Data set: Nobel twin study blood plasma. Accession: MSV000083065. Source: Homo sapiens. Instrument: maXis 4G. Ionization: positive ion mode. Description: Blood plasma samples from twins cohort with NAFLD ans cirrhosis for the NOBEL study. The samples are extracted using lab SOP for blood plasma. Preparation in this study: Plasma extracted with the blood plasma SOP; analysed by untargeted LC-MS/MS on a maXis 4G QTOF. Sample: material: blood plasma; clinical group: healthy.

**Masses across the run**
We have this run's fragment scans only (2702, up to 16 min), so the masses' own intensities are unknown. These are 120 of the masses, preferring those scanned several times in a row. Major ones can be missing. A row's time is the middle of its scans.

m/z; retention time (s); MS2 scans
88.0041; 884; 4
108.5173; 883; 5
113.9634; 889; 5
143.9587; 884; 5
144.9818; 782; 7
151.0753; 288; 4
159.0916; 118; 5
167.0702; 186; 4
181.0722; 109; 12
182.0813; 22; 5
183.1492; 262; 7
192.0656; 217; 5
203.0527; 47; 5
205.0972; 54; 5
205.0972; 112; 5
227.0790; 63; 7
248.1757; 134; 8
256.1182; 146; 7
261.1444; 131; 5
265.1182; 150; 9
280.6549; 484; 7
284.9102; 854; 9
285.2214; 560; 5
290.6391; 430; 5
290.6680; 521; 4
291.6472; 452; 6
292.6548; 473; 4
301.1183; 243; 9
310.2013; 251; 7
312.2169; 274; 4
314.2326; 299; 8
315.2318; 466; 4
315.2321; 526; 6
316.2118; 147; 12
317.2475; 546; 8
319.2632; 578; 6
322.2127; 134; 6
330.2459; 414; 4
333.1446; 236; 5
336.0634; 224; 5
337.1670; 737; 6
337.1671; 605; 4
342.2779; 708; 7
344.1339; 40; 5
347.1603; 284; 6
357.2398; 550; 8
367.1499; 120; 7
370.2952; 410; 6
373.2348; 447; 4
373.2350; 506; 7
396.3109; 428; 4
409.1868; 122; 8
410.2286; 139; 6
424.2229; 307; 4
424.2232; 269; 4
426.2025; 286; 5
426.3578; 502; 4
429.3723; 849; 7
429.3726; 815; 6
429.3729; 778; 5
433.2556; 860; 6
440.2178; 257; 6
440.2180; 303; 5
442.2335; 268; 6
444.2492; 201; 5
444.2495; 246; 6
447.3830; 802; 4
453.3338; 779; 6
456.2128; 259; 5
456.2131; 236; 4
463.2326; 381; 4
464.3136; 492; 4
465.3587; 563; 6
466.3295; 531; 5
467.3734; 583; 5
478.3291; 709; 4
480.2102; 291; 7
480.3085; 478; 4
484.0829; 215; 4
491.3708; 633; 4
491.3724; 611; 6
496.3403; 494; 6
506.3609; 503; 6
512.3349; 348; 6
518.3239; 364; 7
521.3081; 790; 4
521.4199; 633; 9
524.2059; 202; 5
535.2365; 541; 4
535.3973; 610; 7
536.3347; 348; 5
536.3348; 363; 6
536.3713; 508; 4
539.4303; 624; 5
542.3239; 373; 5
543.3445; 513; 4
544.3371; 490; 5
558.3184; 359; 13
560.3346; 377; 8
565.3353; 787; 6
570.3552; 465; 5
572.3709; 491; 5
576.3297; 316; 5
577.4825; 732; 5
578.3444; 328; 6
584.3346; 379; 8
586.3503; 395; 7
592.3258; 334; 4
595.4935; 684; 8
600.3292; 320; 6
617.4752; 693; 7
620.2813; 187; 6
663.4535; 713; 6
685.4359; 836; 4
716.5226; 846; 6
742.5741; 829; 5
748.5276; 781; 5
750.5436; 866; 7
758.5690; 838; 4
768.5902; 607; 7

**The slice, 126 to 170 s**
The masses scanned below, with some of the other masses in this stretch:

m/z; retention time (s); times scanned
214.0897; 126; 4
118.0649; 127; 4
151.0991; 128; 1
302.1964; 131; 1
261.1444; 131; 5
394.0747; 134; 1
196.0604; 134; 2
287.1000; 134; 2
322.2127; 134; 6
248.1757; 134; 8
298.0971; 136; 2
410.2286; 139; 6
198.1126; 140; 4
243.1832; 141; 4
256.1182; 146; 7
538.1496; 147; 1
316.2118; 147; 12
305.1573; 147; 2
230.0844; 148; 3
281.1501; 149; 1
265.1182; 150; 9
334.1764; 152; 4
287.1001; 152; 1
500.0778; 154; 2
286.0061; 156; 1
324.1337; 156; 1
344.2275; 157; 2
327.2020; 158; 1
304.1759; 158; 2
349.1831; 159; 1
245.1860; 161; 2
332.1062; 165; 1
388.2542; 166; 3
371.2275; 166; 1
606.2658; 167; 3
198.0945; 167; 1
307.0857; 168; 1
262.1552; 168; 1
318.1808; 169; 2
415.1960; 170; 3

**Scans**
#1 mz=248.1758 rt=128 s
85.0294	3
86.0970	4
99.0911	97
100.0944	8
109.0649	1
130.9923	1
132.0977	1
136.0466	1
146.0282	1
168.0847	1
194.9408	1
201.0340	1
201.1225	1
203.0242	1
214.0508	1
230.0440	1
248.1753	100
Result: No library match. Ranked ion formulas (unconfirmed): C14H22N3O+ 0.21. Small ions: 99.0911 C5H11N2+.

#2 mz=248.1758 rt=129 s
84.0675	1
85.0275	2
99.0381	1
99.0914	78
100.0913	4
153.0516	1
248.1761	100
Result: Best ion formula, uncertain: C14H22N3O+. (p = 0.51).
Fragment ions: 99.0914 = C5H11N2+; 248.1761 = C14H22N3O+ precursor
Ranked candidates for C14H21N3O [M+H]+: N-(2,6-dimethylphenyl)-2-piperazin-1-ylacetamide, Cc1cccc(C)c1NC(=O)CN1CCNCC1 (0.39); N-(2-phenylethyl)-2-piperazin-1-ylacetamide, O=C(CN1CCNCC1)NCCc1ccccc1 (0.04); something else (0.57)

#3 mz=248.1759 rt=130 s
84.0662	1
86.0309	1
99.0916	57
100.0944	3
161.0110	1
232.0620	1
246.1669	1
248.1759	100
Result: Best ion formula, uncertain: C14H22N3O+. (p = 0.51). Likely class: Carboxylic acids and derivatives.
Fragment ions: 99.0916 = C5H11N2+; 248.1759 = C14H22N3O+ precursor
Ranked candidates for C14H21N3O [M+H]+: N-(2,6-dimethylphenyl)-2-piperazin-1-ylacetamide, Cc1cccc(C)c1NC(=O)CN1CCNCC1 (0.39); N-(2-phenylethyl)-2-piperazin-1-ylacetamide, O=C(CN1CCNCC1)NCCc1ccccc1 (0.04); something else (0.57)

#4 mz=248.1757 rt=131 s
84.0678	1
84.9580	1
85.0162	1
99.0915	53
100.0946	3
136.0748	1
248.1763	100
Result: Best ion formula, uncertain: C14H22N3O+. (p = 0.55).
Fragment ions: 99.0915 = C5H11N2+; 248.1763 = C14H22N3O+ precursor
Ranked candidates for C14H21N3O [M+H]+: N-(2,6-dimethylphenyl)-2-piperazin-1-ylacetamide, Cc1cccc(C)c1NC(=O)CN1CCNCC1 (0.41); something else (0.59)

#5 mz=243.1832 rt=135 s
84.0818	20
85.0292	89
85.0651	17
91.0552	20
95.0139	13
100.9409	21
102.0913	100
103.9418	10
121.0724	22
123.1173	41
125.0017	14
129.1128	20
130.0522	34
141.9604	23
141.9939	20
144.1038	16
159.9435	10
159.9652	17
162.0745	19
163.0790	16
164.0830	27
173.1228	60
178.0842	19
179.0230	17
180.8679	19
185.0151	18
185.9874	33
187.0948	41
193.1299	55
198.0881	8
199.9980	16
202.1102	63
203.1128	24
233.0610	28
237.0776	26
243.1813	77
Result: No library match. Formula: undetermined. Small ions: 102.0913 C5H12NO+.

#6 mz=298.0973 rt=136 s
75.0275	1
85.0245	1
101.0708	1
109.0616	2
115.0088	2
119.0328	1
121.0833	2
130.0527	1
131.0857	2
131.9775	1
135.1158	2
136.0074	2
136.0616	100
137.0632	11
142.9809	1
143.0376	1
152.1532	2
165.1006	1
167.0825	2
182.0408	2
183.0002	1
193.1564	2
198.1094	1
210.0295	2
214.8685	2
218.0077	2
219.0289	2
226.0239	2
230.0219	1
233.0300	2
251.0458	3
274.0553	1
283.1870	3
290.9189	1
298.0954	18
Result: [M+H]+ of C11H15N5O3S; a weak lead is 5'-methylthioadenosine, CSCC1OC(n2cnc3c(N)ncnc32)C(O)C1O or something close to it. (p = 0.62).
Fragment ions: 136.0616 = C5H6N5+; 298.0954 = C11H16N5O3S+ precursor
Ranked candidates for C11H15N5O3S [M+H]+: 5'-methylthioadenosine, CSCC1OC(n2cnc3c(N)ncnc32)C(O)C1O (0.45); something else (0.55)

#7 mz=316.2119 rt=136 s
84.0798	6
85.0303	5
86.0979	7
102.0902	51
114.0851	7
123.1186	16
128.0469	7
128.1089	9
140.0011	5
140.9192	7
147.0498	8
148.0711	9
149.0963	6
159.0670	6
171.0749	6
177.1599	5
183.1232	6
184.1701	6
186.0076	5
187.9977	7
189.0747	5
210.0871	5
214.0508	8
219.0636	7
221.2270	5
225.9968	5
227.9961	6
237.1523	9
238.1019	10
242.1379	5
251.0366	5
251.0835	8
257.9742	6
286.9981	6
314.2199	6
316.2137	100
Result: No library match. Formula: undetermined. Losses from the precursor: C5H8O4 to 184.1701.

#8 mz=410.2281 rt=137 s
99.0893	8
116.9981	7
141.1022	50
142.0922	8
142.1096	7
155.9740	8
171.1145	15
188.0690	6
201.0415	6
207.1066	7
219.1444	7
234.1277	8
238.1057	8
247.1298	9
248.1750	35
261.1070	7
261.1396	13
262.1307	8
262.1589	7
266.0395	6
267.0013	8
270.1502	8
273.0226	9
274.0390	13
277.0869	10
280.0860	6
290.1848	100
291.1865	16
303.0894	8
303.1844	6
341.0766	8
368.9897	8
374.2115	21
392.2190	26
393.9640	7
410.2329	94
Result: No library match. Formula: undetermined. Losses from the precursor: C6H10O5 to 248.1750. Small ions: 141.1022 C7H13N2O+.

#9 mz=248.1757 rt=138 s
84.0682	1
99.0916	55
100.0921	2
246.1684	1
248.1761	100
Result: Best ion formula, uncertain: C14H22N3O+. (p = 0.55).
Fragment ions: 99.0916 = C5H11N2+; 248.1761 = C14H22N3O+ precursor
Ranked candidates for C14H21N3O [M+H]+: N-(2,6-dimethylphenyl)-2-piperazin-1-ylacetamide, Cc1cccc(C)c1NC(=O)CN1CCNCC1 (0.41); something else (0.59)

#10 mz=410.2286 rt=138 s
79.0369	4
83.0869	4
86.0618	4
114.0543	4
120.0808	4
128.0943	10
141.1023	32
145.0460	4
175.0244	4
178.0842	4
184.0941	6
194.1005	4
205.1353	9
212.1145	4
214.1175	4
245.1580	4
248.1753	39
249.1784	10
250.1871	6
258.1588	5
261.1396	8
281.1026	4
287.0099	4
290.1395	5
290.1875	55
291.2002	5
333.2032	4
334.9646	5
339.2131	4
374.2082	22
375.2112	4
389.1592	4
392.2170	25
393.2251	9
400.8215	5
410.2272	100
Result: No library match. Ranked ion formulas (unconfirmed): C20H32N3O6+ 0.58. Top candidate: [M+H]+ of C20H31N3O6. If C20H32N3O6+: assigned ions: 392.2170 C20H30N3O5+, 258.1588 C15H20N3O+, 248.1753 C14H22N3O+, 214.1175 C9H16N3O3+, 141.1023 C7H13N2O+, 120.0808 C8H10N+, 114.0543 C5H8NO2+. Losses from the precursor: H2O to 392.2170, 2 H2O to 374.2082, C6H10O5 to 248.1753.

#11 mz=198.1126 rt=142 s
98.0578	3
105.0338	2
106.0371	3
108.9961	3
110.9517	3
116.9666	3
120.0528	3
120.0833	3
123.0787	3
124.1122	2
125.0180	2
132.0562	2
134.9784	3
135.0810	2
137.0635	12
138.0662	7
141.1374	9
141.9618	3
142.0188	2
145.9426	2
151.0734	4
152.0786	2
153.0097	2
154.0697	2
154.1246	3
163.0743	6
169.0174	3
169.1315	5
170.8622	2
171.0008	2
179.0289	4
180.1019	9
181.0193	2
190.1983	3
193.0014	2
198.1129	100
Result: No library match. Formula: undetermined. Losses from the precursor: H2O to 180.1019, H2O + NH3 to 163.0743, C2H2O3 to 124.1122. Small ions: 138.0662 C6H8N3O+, 124.1122 C8H14N+.

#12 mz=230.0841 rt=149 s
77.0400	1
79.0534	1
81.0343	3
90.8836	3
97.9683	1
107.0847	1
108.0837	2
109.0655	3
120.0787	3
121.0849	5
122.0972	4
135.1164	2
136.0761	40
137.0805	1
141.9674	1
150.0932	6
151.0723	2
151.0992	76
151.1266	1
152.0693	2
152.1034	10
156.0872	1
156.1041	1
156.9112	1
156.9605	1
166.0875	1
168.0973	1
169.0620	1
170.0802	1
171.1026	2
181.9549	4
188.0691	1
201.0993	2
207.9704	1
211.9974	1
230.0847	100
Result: C10H16NO3S+; most likely C10H15NO3S as [M+H]+. No structure assigned. This scan alone may not settle the call. (p = 0.75).
Fragment ions: 121.0849 = C5H13O3+; 136.0761 = C8H10NO+ loss of C2H6O2S; 151.0992 = C9H13NO+•; 230.0847 = C10H16NO3S+ precursor

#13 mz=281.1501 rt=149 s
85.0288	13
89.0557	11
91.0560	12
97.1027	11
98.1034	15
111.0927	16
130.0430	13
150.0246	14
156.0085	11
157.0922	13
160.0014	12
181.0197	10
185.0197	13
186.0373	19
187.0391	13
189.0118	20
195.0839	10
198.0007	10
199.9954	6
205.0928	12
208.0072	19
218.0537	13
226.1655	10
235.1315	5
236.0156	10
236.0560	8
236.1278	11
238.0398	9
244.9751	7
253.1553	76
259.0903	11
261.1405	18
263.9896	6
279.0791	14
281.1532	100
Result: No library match. Formula: undetermined. Losses from the precursor: CO to 253.1553, CH3NO to 236.1278.

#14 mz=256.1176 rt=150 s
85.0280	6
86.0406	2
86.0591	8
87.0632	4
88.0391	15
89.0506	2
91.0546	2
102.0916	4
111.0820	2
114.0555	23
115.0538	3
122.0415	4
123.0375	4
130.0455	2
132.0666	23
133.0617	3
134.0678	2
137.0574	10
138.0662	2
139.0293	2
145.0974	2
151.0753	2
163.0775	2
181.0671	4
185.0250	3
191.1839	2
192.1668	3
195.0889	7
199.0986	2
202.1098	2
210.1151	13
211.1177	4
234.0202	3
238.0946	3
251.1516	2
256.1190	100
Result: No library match. Formula: undetermined. Small ions: 151.0753 C9H11O2+, 138.0662 C6H8N3O+, 88.0391 C3H6NO2+, 85.0280 C4H5O2+.

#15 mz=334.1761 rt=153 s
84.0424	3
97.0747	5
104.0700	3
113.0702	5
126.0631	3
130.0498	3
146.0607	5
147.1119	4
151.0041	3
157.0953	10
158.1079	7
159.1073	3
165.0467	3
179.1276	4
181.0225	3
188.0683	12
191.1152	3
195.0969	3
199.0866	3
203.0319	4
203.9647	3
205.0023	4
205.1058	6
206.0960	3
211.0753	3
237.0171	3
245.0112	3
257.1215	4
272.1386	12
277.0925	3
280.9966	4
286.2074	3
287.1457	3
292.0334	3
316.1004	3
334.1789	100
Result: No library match. Formula: undetermined. Small ions: 130.0498 C5H8NO3+, 113.0702 C5H9N2O+, 104.0700 C4H10NO2+.

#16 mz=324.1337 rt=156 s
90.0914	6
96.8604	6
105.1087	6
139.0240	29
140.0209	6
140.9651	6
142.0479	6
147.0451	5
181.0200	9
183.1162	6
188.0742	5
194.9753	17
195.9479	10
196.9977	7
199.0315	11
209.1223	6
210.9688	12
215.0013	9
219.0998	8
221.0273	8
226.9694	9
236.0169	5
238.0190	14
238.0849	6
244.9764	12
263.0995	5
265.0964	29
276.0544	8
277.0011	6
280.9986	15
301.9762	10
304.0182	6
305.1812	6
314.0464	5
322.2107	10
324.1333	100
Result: Best ion formula, uncertain: C18H18N3O3+. This scan alone may not settle the call.

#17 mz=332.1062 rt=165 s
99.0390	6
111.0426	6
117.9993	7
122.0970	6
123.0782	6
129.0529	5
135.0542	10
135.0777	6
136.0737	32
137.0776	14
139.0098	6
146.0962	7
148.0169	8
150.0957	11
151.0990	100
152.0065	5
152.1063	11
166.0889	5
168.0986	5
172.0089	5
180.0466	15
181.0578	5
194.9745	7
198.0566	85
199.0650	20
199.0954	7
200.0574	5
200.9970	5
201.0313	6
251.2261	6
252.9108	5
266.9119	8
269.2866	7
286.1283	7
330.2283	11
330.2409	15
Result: Best ion formula, uncertain: C16H18N3O3S+.

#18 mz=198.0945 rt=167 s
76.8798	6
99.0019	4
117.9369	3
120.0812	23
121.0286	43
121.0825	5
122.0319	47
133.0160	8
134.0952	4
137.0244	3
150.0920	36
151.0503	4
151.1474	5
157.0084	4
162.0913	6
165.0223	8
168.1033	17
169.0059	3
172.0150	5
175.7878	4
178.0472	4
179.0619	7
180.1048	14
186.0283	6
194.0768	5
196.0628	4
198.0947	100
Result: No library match. Formula: undetermined. Losses from the precursor: CH4S to 150.0920.

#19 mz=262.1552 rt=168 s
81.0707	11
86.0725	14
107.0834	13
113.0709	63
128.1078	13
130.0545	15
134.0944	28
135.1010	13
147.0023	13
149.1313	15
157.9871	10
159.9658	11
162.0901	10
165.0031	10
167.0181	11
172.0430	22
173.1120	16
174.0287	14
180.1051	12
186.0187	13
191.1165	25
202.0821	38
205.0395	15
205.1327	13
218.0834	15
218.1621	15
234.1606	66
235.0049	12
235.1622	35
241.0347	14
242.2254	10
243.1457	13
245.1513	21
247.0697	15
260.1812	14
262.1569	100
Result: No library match. Formula: undetermined. Losses from the precursor: CO to 234.1606. Small ions: 113.0709 C5H9N2O+.

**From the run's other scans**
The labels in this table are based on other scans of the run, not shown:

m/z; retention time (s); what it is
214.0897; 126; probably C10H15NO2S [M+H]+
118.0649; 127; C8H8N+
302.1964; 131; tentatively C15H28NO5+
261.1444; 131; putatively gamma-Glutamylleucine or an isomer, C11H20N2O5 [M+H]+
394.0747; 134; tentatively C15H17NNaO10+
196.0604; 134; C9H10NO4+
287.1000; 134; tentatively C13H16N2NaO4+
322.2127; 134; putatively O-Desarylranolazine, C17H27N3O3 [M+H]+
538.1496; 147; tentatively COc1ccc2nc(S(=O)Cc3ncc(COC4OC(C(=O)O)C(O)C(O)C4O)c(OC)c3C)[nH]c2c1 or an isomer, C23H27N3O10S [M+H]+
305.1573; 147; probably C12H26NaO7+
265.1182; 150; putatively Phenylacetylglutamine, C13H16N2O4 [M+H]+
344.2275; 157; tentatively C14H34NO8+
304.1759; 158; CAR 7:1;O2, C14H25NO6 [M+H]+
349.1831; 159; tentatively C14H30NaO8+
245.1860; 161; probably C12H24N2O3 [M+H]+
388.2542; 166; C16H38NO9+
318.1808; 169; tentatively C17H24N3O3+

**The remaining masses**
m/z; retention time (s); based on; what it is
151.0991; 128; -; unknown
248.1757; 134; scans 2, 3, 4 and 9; tentatively C14H22N3O+
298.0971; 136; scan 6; tentatively 5'-methylthioadenosine or an isomer, C11H15N5O3S [M+H]+
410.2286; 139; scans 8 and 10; unknown
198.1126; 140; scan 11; unknown
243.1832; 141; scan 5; unknown
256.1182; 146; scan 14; unknown
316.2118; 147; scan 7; unknown
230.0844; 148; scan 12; probably C10H15NO3S [M+H]+
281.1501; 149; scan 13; unknown
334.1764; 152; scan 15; unknown
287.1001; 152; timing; probably [M+Na]+ of the molecule that gives 265.1182 (putatively Phenylacetylglutamine)
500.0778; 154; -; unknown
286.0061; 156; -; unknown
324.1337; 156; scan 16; tentatively C18H18N3O3+
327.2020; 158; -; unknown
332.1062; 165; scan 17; tentatively C16H18N3O3S+
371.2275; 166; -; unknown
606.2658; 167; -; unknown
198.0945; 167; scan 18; unknown
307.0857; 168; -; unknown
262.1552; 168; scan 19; unknown
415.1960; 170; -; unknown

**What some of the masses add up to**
- At 150 s, 2 masses probably come from one molecule, putatively Phenylacetylglutamine (C13H16N2O4): 265.1182 [M+H]+ and 287.1001 [M+Na]+.